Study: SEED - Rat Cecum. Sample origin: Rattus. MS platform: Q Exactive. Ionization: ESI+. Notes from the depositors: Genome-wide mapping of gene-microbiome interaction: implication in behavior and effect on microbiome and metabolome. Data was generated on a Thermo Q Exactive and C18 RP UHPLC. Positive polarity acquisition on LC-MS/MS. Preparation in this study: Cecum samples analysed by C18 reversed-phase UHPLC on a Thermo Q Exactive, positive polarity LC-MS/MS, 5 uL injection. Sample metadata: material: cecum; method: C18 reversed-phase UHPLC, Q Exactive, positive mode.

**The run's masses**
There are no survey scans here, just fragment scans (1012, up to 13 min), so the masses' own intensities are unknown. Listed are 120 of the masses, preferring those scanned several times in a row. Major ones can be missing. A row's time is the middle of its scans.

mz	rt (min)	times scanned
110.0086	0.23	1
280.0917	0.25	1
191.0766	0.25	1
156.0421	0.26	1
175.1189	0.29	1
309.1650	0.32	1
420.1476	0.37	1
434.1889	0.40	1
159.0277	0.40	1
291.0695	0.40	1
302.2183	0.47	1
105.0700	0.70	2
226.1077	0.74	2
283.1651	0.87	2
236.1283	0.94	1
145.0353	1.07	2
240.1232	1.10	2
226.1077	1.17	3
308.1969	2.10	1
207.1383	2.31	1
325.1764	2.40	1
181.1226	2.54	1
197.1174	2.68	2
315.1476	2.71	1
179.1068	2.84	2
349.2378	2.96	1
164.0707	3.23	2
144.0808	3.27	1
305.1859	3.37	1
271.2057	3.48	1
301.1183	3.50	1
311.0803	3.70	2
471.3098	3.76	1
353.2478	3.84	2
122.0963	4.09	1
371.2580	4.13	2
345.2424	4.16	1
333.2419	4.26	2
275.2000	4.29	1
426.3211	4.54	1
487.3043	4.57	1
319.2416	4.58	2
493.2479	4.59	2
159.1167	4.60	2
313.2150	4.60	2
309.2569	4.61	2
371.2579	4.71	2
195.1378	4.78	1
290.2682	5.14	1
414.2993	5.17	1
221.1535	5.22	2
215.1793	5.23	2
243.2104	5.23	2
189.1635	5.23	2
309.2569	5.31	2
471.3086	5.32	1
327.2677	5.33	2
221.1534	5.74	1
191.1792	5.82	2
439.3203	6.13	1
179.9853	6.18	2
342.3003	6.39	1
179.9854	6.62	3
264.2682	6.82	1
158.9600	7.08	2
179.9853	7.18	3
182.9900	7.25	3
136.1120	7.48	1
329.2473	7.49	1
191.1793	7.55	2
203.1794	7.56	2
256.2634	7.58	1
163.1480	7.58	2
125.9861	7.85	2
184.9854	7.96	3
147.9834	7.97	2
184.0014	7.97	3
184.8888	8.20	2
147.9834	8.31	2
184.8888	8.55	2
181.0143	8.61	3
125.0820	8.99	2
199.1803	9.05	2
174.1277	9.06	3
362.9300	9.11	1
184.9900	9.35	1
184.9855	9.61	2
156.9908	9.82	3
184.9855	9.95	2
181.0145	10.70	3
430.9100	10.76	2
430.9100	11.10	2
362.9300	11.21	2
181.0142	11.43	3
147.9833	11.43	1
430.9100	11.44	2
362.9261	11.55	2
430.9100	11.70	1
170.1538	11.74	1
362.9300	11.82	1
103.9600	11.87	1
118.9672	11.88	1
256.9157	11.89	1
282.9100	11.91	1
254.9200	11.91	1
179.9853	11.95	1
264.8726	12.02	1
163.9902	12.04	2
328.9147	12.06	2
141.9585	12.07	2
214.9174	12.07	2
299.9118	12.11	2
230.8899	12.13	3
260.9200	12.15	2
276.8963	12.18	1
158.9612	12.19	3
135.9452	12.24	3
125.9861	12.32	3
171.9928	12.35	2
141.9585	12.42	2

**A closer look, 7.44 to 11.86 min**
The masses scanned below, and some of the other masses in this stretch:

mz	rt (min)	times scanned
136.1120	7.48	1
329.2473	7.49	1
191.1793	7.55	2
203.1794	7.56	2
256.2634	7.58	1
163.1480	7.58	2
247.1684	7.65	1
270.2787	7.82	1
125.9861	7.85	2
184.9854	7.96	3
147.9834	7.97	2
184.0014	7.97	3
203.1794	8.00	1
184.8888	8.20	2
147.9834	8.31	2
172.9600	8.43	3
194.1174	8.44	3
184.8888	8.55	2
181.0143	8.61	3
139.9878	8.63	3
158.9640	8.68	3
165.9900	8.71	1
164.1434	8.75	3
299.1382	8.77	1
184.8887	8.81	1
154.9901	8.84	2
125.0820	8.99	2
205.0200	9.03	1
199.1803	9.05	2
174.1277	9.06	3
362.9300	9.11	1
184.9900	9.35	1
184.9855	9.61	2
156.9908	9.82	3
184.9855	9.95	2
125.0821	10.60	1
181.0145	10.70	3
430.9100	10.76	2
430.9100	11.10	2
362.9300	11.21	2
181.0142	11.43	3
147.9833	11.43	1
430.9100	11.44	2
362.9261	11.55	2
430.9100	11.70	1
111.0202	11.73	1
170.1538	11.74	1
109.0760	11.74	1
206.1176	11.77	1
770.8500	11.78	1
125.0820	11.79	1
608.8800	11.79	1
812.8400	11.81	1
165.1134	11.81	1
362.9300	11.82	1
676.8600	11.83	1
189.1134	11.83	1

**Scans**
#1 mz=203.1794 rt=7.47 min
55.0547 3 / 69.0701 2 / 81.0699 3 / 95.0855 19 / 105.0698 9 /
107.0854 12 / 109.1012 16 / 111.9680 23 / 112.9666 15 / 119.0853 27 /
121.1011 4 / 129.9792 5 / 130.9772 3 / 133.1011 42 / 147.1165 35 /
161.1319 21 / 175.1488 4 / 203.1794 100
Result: Ion formula C15H23+; adduct and structure open.
Annotated peaks: 203.1794 = precursor; 175.1488 = C13H19+ loss of C2H4; 161.1319 = C12H17+ loss of C3H6; 147.1165 = C11H15+ loss of C4H8; 133.1011 = C10H13+ loss of C5H10; 121.1011 = C9H13+ loss of C6H10; 119.0853 = C9H11+ loss of C6H12; 109.1012 = C8H13+ loss of C7H10; 107.0854 = C8H11+ loss of C7H12; 105.0698 = C8H9+ loss of C7H14; 95.0855 = C7H11+; 81.0699 = C6H9+; 69.0701 = C5H9+; 55.0547 = C4H7+

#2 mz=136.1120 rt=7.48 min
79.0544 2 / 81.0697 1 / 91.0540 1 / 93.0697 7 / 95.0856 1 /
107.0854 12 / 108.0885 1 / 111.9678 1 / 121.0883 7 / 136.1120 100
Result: Ion formula C9H14N+; adduct and structure open.
Annotated peaks: 136.1120 = precursor; 121.0883 = C8H11N+•; 107.0854 = C8H11+ loss of CH3N; 95.0856 = C7H11+ loss of C2H3N; 93.0697 = C7H9+ loss of C2H5N; 91.0540 = C7H7+ loss of C2H7N; 81.0697 = C6H9+ loss of C3H5N; 79.0544 = C6H7+ loss of C3H7N

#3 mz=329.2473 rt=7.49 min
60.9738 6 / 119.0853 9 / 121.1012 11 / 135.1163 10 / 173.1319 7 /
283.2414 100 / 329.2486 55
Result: Ion formula C22H33O2+; adduct and structure open.
Annotated peaks: 329.2486 = precursor; 283.2414 = C21H31+ loss of CH2O2; 173.1319 = C13H17+; 135.1163 = C10H15+; 121.1012 = C9H13+; 119.0853 = C9H11+

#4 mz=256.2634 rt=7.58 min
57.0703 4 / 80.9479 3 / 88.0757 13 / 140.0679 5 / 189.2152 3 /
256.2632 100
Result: Ion C16H34NO+, likely [M+H]+ of C16H33NO; structure open.
Annotated peaks: 256.2632 = precursor; 88.0757 = C4H10NO+; 57.0703 = C4H9+
Chance of each structure for C16H33NO [M+H]+: 4-Dodecylmorpholine, CCCCCCCCCCCCN1CCOCC1, p=0.39; Palmitamide, CCCCCCCCCCCCCCCC(N)=O, p=0.05; other, p=0.56

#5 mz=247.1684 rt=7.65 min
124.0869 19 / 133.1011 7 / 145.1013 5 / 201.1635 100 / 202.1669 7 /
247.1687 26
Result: Ion C16H23O2+, likely [M+H]+ of C16H22O2; structure open.
Annotated peaks: 247.1687 = precursor; 201.1635 = C15H21+ loss of CH2O2; 145.1013 = C11H13+; 133.1011 = C10H13+
Chance of each structure for C16H22O2 [M+H]+: 2-[4-[(1R,2R)-2-methylcyclohexyl]phenyl]propanoic acid, CC(C(=O)O)c1ccc(C2CCCCC2C)cc1, p=0.12; other, p=0.88

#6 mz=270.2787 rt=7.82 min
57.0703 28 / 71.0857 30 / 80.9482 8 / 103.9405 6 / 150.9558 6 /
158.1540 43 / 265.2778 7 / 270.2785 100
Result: Ion C17H36NO+, likely [M+H]+ of C17H35NO; structure open.
Annotated peaks: 270.2785 = precursor; 158.1540 = C9H20NO+; 71.0857 = C5H11+; 57.0703 = C4H9+
Chance of each structure for C17H35NO [M+H]+: N,N-bis(2-ethylhexyl)formamide, CCCCC(CC)CN(C=O)CC(CC)CCCC, p=0.28; N,N-dioctylformamide, CCCCCCCCN(C=O)CCCCCCCC, p=0.06; N-octylnonanamide, CCCCCCCCNC(=O)CCCCCCCC, p=0.04; other, p=0.62

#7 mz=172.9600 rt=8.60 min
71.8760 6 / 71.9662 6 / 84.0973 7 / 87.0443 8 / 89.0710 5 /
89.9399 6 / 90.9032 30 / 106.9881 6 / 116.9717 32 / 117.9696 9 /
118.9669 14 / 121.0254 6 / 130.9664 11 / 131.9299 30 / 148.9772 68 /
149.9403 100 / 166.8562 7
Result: Reads as inorganic or metal-containing ion.

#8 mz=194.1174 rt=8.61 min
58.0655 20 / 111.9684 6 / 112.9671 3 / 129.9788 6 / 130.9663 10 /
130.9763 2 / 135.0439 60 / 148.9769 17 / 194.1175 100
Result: Ion C11H16NO2+, likely [M]+ of C11H16NO2; structure open.
Annotated peaks: 194.1175 = precursor; 135.0439 = C8H7O2+ loss of C3H9N; 58.0655 = C3H8N+
Chance of each structure for C11H16NO2 [M]+: (4-carboxyphenyl)methyl-trimethylazanium, C[N+](C)(C)Cc1ccc(C(=O)O)cc1, p=0.53; other, p=0.47

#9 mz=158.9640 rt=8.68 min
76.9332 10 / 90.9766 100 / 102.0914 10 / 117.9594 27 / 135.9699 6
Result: Reads as salt cluster ion.

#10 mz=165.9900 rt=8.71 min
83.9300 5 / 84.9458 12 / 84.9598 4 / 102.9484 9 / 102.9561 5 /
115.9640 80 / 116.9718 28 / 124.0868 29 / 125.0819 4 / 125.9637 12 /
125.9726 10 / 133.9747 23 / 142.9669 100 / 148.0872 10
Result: Reads as inorganic or metal-containing ion.

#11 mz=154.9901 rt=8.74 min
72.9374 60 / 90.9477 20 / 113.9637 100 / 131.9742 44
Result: Reads as inorganic or metal-containing ion.

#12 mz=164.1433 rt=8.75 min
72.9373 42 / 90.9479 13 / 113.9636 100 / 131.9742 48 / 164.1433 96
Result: Reads as inorganic or metal-containing ion.

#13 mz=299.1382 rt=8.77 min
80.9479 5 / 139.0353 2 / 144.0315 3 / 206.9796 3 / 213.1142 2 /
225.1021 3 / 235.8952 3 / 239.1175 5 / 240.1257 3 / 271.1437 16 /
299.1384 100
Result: Ion C17H19N2O3+, likely [M+H]+ of C17H18N2O3; structure open. A better scan would help confirm this.
Annotated peaks: 299.1384 = precursor; 271.1437 = C16H19N2O2+ loss of CO; 240.1257 = C15H16N2O+•; 239.1175 = C15H15N2O+ loss of C2H4O2; 225.1021 = C14H13N2O+ loss of C3H6O2; 213.1142 = C14H15NO+•
Chance of each structure for C17H18N2O3 [M+H]+: CC1(C)CC(=O)C2=C(C1)N(CC(=O)O)c1ccccc1N=C2, p=0.10; other, p=0.90

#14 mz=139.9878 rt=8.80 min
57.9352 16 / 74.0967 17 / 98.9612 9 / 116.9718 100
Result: Reads as inorganic or metal-containing ion. A better scan would help confirm this.

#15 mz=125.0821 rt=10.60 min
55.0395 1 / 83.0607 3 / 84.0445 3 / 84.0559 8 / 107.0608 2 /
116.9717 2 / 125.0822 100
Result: Ion formula C5H9N4+; adduct and structure open.
Annotated peaks: 125.0822 = precursor; 84.0559 = C3H6N3+ loss of C2H3N; 83.0607 = C4H7N2+ loss of CH2N2

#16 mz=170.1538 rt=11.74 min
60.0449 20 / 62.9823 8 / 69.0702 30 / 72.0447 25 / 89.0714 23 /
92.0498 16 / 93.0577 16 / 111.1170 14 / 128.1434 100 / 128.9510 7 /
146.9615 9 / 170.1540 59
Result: Ion formula C10H20NO+; adduct and structure open.
Annotated peaks: 170.1540 = precursor; 128.1434 = C8H18N+ loss of C2H2O; 111.1170 = C8H15+ loss of C2H5NO; 72.0447 = C3H6NO+ loss of C7H14; 69.0702 = C5H9+; 60.0449 = C2H6NO+

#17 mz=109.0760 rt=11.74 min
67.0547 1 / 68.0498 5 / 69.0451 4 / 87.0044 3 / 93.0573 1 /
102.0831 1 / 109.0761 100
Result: Ion formula C6H9N2+; adduct and structure open.
Annotated peaks: 109.0761 = precursor; 93.0573 = C6H7N+•; 69.0451 = C3H5N2+ loss of C3H4; 68.0498 = C4H6N+ loss of C2H3N; 67.0547 = C5H7+ loss of CH2N2

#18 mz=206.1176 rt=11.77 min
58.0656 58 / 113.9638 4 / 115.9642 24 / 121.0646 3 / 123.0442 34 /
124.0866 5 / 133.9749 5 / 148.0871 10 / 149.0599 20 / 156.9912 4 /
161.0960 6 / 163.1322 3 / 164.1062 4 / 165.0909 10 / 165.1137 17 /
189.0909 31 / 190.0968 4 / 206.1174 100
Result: Ion formula C12H16NO2+; adduct and structure open.
Annotated peaks: 206.1174 = precursor; 189.0909 = C12H13O2+ loss of NH3; 165.0909 = C10H13O2+ loss of C2H3N; 164.1062 = C10H14NO+ loss of C2H2O; 161.0960 = C11H13O+ loss of CH3NO; 149.0599 = C9H9O2+ loss of C3H7N; 123.0442 = C7H7O2+ loss of C5H9N; 121.0646 = C8H9O+ loss of C4H7NO; 58.0656 = C3H8N+

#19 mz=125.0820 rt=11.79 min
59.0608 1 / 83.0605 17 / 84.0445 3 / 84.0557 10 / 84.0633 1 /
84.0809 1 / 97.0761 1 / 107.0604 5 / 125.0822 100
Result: Ion formula C5H9N4+; adduct and structure open.
Annotated peaks: 125.0822 = precursor; 84.0557 = C3H6N3+ loss of C2H3N; 83.0605 = C4H7N2+ loss of CH2N2; 59.0608 = C2H7N2+ loss of C3H2N2

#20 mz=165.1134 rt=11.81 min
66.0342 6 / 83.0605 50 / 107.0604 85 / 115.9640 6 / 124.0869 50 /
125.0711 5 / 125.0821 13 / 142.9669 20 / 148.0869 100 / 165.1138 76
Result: Ion formula C8H13N4+; adduct and structure open.
Annotated peaks: 165.1138 = precursor; 148.0869 = C8H10N3+ loss of NH3; 125.0821 = C5H9N4+ loss of C3H4; 124.0869 = C6H10N3+ loss of C2H3N; 107.0604 = C6H7N2+ loss of C2H6N2; 83.0605 = C4H7N2+ loss of C4H6N2; 66.0342 = C4H4N+ loss of C4H9N3

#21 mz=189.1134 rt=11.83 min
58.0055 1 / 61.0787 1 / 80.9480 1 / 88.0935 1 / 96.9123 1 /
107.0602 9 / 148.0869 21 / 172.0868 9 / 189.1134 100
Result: Ion formula C10H13N4+; adduct and structure open.
Annotated peaks: 189.1134 = precursor; 172.0868 = C10H10N3+ loss of NH3; 148.0869 = C8H10N3+ loss of C2H3N; 107.0602 = C6H7N2+ loss of C4H6N2

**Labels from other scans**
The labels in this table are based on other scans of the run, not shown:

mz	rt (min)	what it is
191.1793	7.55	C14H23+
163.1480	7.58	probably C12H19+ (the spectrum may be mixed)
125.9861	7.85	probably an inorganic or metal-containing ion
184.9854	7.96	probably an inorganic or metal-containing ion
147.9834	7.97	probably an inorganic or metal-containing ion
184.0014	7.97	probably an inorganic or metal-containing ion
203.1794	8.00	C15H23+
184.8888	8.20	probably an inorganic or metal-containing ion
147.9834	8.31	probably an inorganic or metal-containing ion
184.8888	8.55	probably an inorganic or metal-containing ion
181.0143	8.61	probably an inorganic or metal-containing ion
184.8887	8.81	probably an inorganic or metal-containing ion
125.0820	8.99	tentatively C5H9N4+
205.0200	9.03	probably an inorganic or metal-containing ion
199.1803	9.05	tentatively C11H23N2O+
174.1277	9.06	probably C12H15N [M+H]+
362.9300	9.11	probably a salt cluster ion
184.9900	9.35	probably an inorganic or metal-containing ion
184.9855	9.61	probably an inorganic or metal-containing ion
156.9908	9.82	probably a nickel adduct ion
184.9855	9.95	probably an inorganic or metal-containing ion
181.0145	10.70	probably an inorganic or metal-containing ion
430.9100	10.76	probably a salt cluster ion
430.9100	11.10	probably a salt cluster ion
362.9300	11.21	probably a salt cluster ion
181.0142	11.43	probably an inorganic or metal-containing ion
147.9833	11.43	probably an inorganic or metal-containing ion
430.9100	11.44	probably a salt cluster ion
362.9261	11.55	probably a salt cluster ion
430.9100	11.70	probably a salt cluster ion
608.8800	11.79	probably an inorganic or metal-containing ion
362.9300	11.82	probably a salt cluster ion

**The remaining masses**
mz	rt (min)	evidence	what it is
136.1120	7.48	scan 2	C9H14N+
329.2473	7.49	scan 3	C22H33O2+
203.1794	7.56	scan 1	C15H23+
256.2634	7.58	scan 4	probably C16H33NO [M+H]+
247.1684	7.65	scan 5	probably C16H22O2 [M+H]+
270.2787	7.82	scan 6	probably C17H35NO [M+H]+
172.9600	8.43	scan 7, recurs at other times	probably an inorganic or metal-containing ion (perhaps background, or a peak's tail)
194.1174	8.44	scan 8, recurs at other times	probably C11H16NO2 [M]+ (perhaps background, or a peak's tail)
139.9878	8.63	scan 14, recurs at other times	probably an inorganic or metal-containing ion (perhaps background, or a peak's tail)
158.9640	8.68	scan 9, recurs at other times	probably a salt cluster ion (perhaps background, or a peak's tail)
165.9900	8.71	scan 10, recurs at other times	probably an inorganic or metal-containing ion (perhaps background, or a peak's tail)
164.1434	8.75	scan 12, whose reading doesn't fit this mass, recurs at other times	no label (perhaps background, or a peak's tail)
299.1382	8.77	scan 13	probably C17H18N2O3 [M+H]+
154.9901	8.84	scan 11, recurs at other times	probably an inorganic or metal-containing ion (perhaps background, or a peak's tail)
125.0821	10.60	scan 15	C5H9N4+
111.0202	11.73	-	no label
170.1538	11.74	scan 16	C10H20NO+
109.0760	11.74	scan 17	C6H9N2+
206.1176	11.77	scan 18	C12H16NO2+
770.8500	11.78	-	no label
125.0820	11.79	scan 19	C5H9N4+
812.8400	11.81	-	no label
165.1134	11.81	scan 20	C8H13N4+
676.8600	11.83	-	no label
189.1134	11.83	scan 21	C10H13N4+